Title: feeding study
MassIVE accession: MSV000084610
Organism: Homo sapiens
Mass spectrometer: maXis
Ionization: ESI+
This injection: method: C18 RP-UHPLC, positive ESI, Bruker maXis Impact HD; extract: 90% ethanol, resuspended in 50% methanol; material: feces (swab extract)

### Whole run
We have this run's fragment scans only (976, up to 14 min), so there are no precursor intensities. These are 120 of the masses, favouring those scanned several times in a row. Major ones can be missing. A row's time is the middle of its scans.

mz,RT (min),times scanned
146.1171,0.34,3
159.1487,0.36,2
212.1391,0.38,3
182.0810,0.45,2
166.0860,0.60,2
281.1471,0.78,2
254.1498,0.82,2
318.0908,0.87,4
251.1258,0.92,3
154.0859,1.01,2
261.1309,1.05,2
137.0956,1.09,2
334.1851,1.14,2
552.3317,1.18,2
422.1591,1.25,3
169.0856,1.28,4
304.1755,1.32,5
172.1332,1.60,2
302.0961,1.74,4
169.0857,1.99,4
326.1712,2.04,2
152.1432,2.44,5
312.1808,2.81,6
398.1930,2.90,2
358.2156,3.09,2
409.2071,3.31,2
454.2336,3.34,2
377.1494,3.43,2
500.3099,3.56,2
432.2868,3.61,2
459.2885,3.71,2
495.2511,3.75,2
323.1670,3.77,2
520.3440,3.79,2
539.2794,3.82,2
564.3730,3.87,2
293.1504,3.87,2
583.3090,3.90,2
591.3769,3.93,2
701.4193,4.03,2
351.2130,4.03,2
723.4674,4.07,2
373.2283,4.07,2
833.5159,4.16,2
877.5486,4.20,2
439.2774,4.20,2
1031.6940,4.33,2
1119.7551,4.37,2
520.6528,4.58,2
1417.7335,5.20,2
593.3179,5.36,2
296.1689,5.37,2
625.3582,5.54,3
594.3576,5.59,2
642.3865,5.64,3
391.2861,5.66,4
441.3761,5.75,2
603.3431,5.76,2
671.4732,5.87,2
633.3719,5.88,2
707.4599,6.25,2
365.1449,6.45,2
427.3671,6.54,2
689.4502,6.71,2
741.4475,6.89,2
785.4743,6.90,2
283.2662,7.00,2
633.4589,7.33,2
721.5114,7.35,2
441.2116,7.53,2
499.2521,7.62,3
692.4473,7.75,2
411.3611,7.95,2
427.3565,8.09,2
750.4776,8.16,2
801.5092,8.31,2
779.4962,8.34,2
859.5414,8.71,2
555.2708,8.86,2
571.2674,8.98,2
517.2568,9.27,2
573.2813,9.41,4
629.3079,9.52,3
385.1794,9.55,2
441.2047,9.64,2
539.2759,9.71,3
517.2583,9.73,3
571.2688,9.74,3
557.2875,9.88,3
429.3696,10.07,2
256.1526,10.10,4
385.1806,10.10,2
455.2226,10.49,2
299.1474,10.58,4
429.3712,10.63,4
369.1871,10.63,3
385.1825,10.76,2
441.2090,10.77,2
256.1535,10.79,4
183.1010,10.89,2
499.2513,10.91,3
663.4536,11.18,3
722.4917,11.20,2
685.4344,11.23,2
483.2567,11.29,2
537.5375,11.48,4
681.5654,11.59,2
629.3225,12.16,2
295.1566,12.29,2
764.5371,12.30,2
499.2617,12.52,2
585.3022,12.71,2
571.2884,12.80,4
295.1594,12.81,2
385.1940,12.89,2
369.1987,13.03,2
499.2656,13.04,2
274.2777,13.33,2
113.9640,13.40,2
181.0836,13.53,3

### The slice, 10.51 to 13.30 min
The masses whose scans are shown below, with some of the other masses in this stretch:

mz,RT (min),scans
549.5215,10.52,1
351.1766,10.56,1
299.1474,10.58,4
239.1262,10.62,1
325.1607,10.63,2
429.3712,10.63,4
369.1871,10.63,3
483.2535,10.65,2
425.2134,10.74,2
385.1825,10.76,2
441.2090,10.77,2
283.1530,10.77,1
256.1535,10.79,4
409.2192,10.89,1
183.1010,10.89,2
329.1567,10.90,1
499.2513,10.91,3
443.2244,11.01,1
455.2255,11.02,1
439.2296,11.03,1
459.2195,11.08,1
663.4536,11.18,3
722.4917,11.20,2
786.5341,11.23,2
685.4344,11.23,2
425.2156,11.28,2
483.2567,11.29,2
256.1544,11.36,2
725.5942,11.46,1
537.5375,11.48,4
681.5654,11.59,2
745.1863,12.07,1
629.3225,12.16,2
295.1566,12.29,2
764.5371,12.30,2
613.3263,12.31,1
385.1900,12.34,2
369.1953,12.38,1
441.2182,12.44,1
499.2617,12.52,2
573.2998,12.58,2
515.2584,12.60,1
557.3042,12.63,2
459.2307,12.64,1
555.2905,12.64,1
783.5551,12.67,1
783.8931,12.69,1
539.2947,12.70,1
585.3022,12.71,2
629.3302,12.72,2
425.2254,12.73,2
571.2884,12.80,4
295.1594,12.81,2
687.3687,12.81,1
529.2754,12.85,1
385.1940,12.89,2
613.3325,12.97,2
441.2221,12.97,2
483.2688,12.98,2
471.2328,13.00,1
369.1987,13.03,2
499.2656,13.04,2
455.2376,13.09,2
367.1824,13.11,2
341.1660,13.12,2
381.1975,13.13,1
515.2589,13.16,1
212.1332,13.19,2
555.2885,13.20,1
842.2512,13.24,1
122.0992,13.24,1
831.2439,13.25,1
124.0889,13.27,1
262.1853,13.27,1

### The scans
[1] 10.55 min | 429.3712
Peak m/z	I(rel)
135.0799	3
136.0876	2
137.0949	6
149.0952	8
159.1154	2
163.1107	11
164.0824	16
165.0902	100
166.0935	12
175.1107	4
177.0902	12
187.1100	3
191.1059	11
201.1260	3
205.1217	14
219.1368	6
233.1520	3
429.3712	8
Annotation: Likely formula C29H48O2 ([M+H]+, ion C29H49O2+). Confidence 0.74. Likely class: Prenol lipids.
Annotated peaks: 137.0949: C9H13O+; 149.0952: C10H13O+; 163.1107: C11H15O+; 164.0824: C10H12O2+•; 165.0902: C10H13O2+; 175.1107: C12H15O+; 177.0902: C11H13O2+; 191.1059: C12H15O2+; 205.1217: C13H17O2+; 219.1368: C14H19O2+; 429.3712: precursor

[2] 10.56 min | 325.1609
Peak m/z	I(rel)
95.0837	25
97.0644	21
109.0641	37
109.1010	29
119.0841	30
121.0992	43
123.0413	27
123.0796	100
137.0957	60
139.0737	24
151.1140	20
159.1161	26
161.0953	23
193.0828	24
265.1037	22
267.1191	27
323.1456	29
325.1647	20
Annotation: Low-mass fragments fit 159.1161 C12H15+, 109.1010 C8H13+. Formula: undetermined. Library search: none.

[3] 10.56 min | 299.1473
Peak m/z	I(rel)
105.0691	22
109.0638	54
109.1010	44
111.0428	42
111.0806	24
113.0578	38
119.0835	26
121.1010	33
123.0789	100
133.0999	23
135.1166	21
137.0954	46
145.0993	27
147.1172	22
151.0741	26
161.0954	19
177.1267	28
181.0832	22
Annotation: Tentative composition C15H23O6+. Confidence 0.75.
Annotated peaks: 105.0691: C8H9+ (C7H14O6 lost); 109.0638: C7H9O+ (C8H14O5 lost); 109.1010: C8H13+ (C7H10O6 lost); 111.0428: C6H7O2+ (C9H16O4 lost); 111.0806: C7H11O+ (C8H12O5 lost); 121.1010: C9H13+ (C6H10O6 lost); 133.0999: C10H13+ (C5H10O6 lost); 135.1166: C10H15+ (C5H8O6 lost); 137.0954: C9H13O+ (C6H10O5 lost); 147.1172: C11H15+ (C4H8O6 lost); 151.0741: C9H11O2+ (C6H12O4 lost); 161.0954: C11H13O+ (C4H10O5 lost); 177.1267: C12H17O+ (C3H6O5 lost)

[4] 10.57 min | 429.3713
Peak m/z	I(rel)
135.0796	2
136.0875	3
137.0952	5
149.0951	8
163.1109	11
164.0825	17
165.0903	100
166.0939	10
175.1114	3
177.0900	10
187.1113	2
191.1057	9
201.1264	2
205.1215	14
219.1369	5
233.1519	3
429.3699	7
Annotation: Likely formula C29H48O2 ([M+H]+, ion C29H49O2+). Confidence 0.74. Likely class: Prenol lipids.
Annotated peaks: 137.0952: C9H13O+; 149.0951: C10H13O+; 163.1109: C11H15O+; 164.0825: C10H12O2+•; 165.0903: C10H13O2+; 177.0900: C11H13O2+; 191.1057: C12H15O2+; 205.1215: C13H17O2+; 219.1369: C14H19O2+; 429.3699: precursor

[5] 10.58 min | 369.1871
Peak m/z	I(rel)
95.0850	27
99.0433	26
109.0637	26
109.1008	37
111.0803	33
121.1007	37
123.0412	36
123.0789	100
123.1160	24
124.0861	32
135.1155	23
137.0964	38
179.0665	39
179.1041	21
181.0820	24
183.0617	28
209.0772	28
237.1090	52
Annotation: Likely formula C17H30O7 ([M+Na]+, ion C17H30NaO7+). A better scan would help confirm this. Confidence 0.72.
Annotated peaks: 95.0850: C7H11+; 99.0433: C5H7O2+; 109.0637: C7H9O+; 109.1008: C8H13+; 111.0803: C7H11O+; 121.1007: C9H13+; 123.0412: C5H8NaO2+; 123.1160: C9H15+; 135.1155: C10H15+; 137.0964: C9H13O+; 179.0665: C8H12NaO3+ (C9H18O4 lost); 179.1041: C9H16NaO2+ (C8H14O5 lost); 181.0820: C8H14NaO3+ (C9H16O4 lost); 183.0617: C7H12NaO4+ (C10H18O3 lost); 209.0772: C9H14NaO4+ (C8H16O3 lost); 237.1090: C11H18NaO4+ (C6H12O3 lost)

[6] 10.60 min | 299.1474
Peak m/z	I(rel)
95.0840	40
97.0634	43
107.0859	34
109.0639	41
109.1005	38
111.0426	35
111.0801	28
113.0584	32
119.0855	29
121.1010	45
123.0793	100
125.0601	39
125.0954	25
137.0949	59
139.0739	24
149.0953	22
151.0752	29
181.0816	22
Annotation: Tentative composition C15H23O6+. Confidence 0.75.
Annotated peaks: 97.0634: C6H9O+; 107.0859: C8H11+ (C7H12O6 lost); 109.0639: C7H9O+ (C8H14O5 lost); 109.1005: C8H13+ (C7H10O6 lost); 111.0426: C6H7O2+ (C9H16O4 lost); 111.0801: C7H11O+ (C8H12O5 lost); 113.0584: C6H9O2+ (C9H14O4 lost); 119.0855: C9H11+ (C6H12O6 lost); 121.1010: C9H13+ (C6H10O6 lost); 125.0601: C7H9O2+ (C8H14O4 lost); 125.0954: C8H13O+ (C7H10O5 lost); 137.0949: C9H13O+ (C6H10O5 lost); 139.0739: C8H11O2+ (C7H12O4 lost); 149.0953: C10H13O+ (C5H10O5 lost); 151.0752: C9H11O2+ (C6H12O4 lost)

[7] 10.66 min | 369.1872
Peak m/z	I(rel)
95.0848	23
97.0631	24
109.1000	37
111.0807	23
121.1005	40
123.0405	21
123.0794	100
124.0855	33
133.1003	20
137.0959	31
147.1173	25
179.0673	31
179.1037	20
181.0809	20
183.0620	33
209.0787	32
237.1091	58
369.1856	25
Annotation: Tentative composition C17H30NaO7+. A better scan would help confirm this. Confidence 0.64.
Annotated peaks: 95.0848: C7H11+; 97.0631: C4H10NaO+; 109.1000: C8H13+; 111.0807: C7H11O+; 121.1005: C9H13+; 123.0405: C5H8NaO2+; 133.1003: C10H13+; 137.0959: C9H13O+; 147.1173: C11H15+; 179.0673: C8H12NaO3+ (C9H18O4 lost); 179.1037: C9H16NaO2+ (C8H14O5 lost); 183.0620: C7H12NaO4+ (C10H18O3 lost); 209.0787: C9H14NaO4+ (C8H16O3 lost); 237.1091: C11H18NaO4+ (C6H12O3 lost); 369.1856: precursor

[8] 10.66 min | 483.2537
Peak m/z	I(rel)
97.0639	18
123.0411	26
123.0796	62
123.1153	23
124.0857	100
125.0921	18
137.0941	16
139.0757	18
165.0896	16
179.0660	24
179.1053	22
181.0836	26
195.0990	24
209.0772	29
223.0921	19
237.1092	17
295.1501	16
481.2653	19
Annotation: Formula: undetermined. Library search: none.

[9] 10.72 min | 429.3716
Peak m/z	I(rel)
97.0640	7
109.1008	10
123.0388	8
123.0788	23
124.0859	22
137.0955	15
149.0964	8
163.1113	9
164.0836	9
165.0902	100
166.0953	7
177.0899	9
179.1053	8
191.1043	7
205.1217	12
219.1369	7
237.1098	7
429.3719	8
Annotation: Tentative composition C29H49O2+. Confidence 0.88. Likely class: Prenol lipids.
Annotated peaks: 97.0640: C6H9O+; 109.1008: C8H13+; 137.0955: C9H13O+; 149.0964: C10H13O+; 163.1113: C11H15O+; 165.0902: C10H13O2+; 177.0899: C11H13O2+; 179.1053: C11H15O2+; 205.1217: C13H17O2+; 219.1369: C14H19O2+; 429.3719: precursor

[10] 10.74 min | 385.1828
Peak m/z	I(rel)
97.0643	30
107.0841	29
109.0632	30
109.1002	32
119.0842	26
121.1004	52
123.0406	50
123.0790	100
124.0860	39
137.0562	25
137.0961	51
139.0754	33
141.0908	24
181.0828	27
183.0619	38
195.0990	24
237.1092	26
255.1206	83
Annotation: Low-mass fragments fit 121.1004 C9H13+. Candidate ion formulas, none certain: C17H30NaO8+, score 0.16. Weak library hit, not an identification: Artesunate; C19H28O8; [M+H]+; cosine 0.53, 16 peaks.

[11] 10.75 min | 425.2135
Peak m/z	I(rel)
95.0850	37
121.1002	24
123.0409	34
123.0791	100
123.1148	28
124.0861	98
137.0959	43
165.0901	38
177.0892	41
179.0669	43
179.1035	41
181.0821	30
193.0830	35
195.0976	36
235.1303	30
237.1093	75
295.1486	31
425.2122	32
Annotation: Tentative composition C20H34NaO8+. The call may need more than this one scan. Confidence 0.65.
Annotated peaks: 95.0850: C7H11+; 121.1002: C9H13+; 123.0409: C5H8NaO2+; 137.0959: C9H13O+; 165.0901: C10H13O2+; 179.0669: C8H12NaO3+; 179.1035: C9H16NaO2+; 181.0821: C8H14NaO3+; 193.0830: C9H14NaO3+; 195.0976: C9H16NaO3+; 235.1303: C12H20NaO3+ (C8H14O5 lost); 237.1093: C11H18NaO4+ (C9H16O4 lost); 295.1486: C14H24NaO5+ (C6H10O3 lost); 425.2122: precursor

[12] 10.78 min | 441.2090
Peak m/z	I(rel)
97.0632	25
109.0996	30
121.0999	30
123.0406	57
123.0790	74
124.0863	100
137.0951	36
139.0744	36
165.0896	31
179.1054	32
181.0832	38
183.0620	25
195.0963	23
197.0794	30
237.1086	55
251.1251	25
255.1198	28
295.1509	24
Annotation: Neutral losses: C6H10O4 to 295.1509. Candidate ion formulas, none certain: C20H34NaO9+, score 0.09. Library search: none.

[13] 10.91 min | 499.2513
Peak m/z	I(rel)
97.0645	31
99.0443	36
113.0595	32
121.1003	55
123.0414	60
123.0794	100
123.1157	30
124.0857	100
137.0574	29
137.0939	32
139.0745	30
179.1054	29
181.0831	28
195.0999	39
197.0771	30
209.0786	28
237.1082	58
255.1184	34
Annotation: Tentative composition C23H40NaO10+. Confidence 0.56.
Annotated peaks: 97.0645: C6H9O+; 99.0443: C5H7O2+; 113.0595: C6H9O2+; 121.1003: C9H13+; 123.0414: C5H8NaO2+; 123.1157: C9H15+; 137.0574: C6H10NaO2+; 137.0939: C7H14NaO+; 139.0745: C8H11O2+; 179.1054: C11H15O2+; 181.0831: C8H14NaO3+; 197.0771: C8H14NaO4+; 209.0786: C9H14NaO4+; 237.1082: C11H18NaO4+; 255.1184: C11H20NaO5+

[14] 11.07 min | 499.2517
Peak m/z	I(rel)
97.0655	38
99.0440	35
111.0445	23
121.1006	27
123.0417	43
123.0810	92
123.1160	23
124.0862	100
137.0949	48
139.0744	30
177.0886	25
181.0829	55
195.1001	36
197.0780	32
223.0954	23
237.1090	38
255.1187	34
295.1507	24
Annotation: Tentative composition C23H40NaO10+. Confidence 0.56.
Annotated peaks: 97.0655: C6H9O+; 99.0440: C5H7O2+; 111.0445: C6H7O2+; 121.1006: C9H13+; 123.0417: C5H8NaO2+; 123.1160: C9H15+; 137.0949: C9H13O+; 139.0744: C8H11O2+; 177.0886: C9H14NaO2+; 181.0829: C8H14NaO3+; 197.0780: C8H14NaO4+; 223.0954: C12H15O4+; 237.1090: C11H18NaO4+; 255.1187: C11H20NaO5+; 295.1507: C14H24NaO5+

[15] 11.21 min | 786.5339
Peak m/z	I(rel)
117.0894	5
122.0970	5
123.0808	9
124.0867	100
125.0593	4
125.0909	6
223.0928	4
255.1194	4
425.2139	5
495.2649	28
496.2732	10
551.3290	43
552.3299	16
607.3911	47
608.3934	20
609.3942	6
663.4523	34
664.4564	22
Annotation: Low-mass fragments fit 122.0970 C8H12N+. Formula: undetermined. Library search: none.

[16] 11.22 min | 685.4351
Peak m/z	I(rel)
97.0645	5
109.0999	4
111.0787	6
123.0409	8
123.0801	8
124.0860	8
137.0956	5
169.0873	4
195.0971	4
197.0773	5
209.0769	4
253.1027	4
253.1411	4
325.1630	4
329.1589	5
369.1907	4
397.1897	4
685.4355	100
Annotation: Tentative composition C42H63NaO4P+. Another ion of the same compound would help confirm this.

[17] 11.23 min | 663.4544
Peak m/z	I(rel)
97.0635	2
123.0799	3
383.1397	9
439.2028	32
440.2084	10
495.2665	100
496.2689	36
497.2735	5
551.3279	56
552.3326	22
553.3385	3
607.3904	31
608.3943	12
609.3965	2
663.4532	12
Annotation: Neutral formula C42H63O4P ([M+H]+); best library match Tris(2,4-di-tert-butylphenyl)phosphate, SMILES CC(C)(C)c1ccc(OP(=O)(Oc2ccc(C(C)(C)C)cc2C(C)(C)C)Oc2ccc(C(C)(C)C)cc2C(C)(C)C)c(C(C)(C)C)c1. Class: Organic acids and derivatives > Organic phosphoric acids and derivatives.
Annotated peaks: 383.1397: C22H24O4P+; 439.2028: C26H32O4P+; 495.2665: C30H40O4P+ (C12H24 lost); 551.3279: C34H48O4P+ (C8H16 lost); 607.3904: C38H56O4P+ (C4H8 lost); 663.4532: precursor

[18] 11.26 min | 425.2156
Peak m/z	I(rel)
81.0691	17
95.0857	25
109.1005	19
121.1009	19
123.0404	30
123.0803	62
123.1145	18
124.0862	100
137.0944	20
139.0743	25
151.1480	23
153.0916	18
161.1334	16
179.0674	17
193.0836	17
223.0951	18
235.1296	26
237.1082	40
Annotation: Low-mass fragments fit 151.1480 C11H19+, 121.1009 C9H13+, 109.1005 C8H13+, 95.0857 C7H11+. Candidate ion formulas, none certain: C20H34NaO8+, score 0.11. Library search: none.

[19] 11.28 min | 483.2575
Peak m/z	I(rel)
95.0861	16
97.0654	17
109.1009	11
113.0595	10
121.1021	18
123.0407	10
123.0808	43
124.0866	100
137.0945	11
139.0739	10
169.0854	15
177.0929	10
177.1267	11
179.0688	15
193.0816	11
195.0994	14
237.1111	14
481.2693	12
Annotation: Low-mass fragments fit 121.1021 C9H13+, 109.1009 C8H13+, 97.0654 C6H9O+, 95.0861 C7H11+. Candidate ion formulas, none certain: C23H40NaO9+, score 0.09. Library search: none.

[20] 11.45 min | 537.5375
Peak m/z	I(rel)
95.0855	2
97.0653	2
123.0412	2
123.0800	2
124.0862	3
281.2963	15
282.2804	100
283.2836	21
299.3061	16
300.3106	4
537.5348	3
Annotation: [M+H]+ of C34H68N2O2; a weak lead is N-[2-(hexadecanoylamino)ethyl]hexadecanamide, CCCCCCCCCCCCCCCC(=O)NCCNC(=O)CCCCCCCCCCCCCCC or something close to it. Confidence 0.67. Likely class: Fatty Acyls.
Annotated peaks: 281.2963: C18H37N2+; 282.2804: C18H36NO+; 299.3061: C18H39N2O+; 537.5348: precursor

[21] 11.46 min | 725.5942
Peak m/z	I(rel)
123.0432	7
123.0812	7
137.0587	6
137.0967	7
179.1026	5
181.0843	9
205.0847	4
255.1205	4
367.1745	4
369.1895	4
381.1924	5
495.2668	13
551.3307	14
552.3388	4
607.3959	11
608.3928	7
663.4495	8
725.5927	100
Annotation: Low-mass fragments fit 137.0967 C9H13O+. Formula: undetermined. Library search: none.

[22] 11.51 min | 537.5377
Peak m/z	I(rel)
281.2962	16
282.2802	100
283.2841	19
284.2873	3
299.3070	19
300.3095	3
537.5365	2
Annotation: [M+H]+ of C34H68N2O2; a weak lead is N-[2-(hexadecanoylamino)ethyl]hexadecanamide, CCCCCCCCCCCCCCCC(=O)NCCNC(=O)CCCCCCCCCCCCCCC or something close to it. Confidence 0.68. Likely class: Fatty Acyls.
Annotated peaks: 281.2962: C18H37N2+; 282.2802: C18H36NO+; 299.3070: C18H39N2O+; 537.5365: precursor

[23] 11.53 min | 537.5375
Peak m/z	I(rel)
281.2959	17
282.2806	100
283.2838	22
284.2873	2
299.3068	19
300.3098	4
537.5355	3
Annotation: Composition C34H69N2O2+; not identified further. A better scan would help confirm this.

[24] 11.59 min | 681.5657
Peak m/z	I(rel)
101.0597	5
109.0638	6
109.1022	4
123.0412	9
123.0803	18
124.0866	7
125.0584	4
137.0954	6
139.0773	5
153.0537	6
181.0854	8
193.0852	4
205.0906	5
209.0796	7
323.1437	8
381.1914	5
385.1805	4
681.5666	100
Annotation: Formula: undetermined. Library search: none.

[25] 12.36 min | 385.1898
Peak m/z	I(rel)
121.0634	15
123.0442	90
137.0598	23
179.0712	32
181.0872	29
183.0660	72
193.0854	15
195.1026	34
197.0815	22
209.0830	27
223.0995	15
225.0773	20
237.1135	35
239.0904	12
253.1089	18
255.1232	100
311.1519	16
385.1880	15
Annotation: Probably not a sample metabolite as such: calcium adduct ion, CaC17H33N2O3S+. Confidence 0.59.

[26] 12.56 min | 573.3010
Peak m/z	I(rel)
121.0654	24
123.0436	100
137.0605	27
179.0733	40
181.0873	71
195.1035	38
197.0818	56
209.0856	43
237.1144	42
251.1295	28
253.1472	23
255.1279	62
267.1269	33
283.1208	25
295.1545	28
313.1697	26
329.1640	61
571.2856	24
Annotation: Low-mass fragments fit 137.0605 C8H9O2+, 121.0654 C8H9O+. Formula: undetermined. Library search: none.

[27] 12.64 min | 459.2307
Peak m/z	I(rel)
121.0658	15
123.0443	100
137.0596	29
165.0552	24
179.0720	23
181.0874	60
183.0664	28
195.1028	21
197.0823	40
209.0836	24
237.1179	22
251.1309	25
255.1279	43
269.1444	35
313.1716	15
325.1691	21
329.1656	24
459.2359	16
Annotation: Neutral losses: C6H10O4 to 313.1716. Low-mass fragments fit 123.0443 C7H7O2+. Candidate ion formulas, none certain: C25H35N2O4S+, score 0.13. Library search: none.

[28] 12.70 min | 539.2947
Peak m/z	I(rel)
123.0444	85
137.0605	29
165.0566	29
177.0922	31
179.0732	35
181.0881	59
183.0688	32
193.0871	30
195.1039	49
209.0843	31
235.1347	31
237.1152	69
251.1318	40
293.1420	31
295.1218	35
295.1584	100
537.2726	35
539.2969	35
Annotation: Low-mass fragments fit 137.0605 C8H9O2+, 123.0444 C7H7O2+. Formula: undetermined. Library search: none.

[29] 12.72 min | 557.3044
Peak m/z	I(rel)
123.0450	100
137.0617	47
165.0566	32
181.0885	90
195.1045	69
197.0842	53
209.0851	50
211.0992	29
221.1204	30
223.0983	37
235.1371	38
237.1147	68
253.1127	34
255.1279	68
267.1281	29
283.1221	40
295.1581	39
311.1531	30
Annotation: Low-mass fragments fit 123.0450 C7H7O2+. Formula: undetermined. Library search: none.

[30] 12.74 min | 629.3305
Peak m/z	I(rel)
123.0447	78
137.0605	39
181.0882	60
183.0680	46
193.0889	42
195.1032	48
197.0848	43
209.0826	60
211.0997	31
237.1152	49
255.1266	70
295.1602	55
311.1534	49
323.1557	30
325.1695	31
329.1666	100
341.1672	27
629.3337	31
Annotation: Low-mass fragments fit 137.0605 C8H9O2+, 123.0447 C7H7O2+. Formula: undetermined. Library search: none.

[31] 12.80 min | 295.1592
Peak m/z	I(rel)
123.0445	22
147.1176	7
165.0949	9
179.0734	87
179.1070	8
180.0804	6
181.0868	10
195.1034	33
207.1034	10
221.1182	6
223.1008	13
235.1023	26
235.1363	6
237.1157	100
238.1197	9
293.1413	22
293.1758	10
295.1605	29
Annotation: Low-mass fragments fit 147.1176 C11H15+. Formula: undetermined. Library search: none.

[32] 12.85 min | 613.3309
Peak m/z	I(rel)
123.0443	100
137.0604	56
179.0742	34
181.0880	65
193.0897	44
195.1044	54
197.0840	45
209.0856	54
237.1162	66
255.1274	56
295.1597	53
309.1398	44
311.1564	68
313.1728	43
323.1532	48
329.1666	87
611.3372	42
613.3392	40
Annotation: Low-mass fragments fit 137.0604 C8H9O2+, 123.0443 C7H7O2+. Formula: undetermined. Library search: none.

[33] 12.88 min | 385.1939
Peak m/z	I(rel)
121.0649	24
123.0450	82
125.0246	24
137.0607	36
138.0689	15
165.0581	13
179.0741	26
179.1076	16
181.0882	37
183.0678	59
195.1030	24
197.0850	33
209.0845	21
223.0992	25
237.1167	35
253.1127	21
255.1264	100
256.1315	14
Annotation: Low-mass fragments fit 123.0450 C7H7O2+. Formula: undetermined. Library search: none.

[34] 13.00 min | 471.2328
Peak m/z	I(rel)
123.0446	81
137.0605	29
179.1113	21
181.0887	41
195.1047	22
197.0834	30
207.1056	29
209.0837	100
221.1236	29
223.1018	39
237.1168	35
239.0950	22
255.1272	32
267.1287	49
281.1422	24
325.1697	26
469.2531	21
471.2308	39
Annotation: Low-mass fragments fit 137.0605 C8H9O2+, 123.0446 C7H7O2+. Formula: undetermined. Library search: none.

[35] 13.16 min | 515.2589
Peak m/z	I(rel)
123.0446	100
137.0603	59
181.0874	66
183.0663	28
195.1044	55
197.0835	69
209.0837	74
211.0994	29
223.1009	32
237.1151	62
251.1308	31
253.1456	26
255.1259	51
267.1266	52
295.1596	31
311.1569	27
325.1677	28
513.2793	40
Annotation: Low-mass fragments fit 123.0446 C7H7O2+. Formula: undetermined. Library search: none.

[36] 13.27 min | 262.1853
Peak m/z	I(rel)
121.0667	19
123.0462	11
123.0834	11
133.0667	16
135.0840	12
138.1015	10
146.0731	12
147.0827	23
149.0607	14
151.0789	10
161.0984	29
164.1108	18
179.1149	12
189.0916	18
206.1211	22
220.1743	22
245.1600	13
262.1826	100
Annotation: Neutral losses: C2H2O to 220.1743, C4H8 to 206.1211. Formula: undetermined. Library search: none.

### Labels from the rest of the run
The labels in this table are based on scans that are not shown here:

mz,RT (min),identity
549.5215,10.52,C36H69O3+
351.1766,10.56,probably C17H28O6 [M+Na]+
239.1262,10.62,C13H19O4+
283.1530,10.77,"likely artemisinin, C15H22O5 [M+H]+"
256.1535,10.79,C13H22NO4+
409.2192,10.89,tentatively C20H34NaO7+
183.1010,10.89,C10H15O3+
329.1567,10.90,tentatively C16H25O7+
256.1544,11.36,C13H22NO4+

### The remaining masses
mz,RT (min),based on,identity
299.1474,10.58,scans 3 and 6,tentatively C15H23O6+
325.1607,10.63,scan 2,no label
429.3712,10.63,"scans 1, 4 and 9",probably C29H48O2 [M+H]+
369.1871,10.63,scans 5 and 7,probably C17H30O7 [M+Na]+
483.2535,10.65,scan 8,no label
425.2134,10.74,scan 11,tentatively C20H34NaO8+
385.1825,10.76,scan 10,no label
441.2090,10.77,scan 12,no label
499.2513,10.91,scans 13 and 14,tentatively C23H40NaO10+
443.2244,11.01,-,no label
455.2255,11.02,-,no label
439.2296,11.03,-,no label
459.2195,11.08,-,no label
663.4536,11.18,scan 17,"putatively Tris(2,4-di-tert-butylphenyl)phosphate, C42H63O4P [M+H]+, usually a lab contaminant"
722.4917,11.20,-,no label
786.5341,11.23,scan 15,no label
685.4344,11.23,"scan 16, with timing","probably [M+Na]+ of the molecule that gives 663.4536 (putatively Tris(2,4-di-tert-butylphenyl)phosphate), usually a lab contaminant"
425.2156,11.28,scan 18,no label
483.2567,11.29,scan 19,no label
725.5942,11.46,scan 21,no label
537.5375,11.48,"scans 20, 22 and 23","tentatively N-[2-(hexadecanoylamino)ethyl]hexadecanamide or an isomer, C34H68N2O2 [M+H]+, usually a lab contaminant"
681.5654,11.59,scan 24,no label
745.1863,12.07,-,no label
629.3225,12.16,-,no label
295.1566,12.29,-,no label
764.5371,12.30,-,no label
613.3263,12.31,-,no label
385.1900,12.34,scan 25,probably a calcium adduct ion
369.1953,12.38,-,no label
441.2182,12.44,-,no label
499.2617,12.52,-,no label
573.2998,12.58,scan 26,no label
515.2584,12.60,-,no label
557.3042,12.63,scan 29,no label
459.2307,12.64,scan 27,no label
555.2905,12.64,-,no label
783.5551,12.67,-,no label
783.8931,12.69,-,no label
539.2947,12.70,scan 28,no label
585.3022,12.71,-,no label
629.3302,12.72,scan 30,no label
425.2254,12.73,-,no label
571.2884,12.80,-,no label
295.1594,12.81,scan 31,no label
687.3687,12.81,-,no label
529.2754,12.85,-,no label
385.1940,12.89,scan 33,no label
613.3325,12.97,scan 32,no label
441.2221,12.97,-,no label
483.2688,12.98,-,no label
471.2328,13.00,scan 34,no label
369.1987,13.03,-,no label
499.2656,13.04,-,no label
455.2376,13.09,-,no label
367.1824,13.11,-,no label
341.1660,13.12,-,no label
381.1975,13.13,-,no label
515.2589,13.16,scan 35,no label
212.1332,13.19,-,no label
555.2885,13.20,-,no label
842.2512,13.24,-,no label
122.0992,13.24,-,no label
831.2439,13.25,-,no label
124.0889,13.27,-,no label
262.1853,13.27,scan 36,no label

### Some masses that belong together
- At 11.18 min, 2 masses probably come from one molecule, putatively Tris(2,4-di-tert-butylphenyl)phosphate (C42H63O4P), usually a lab contaminant: 663.4536 [M+H]+ and 685.4344 [M+Na]+.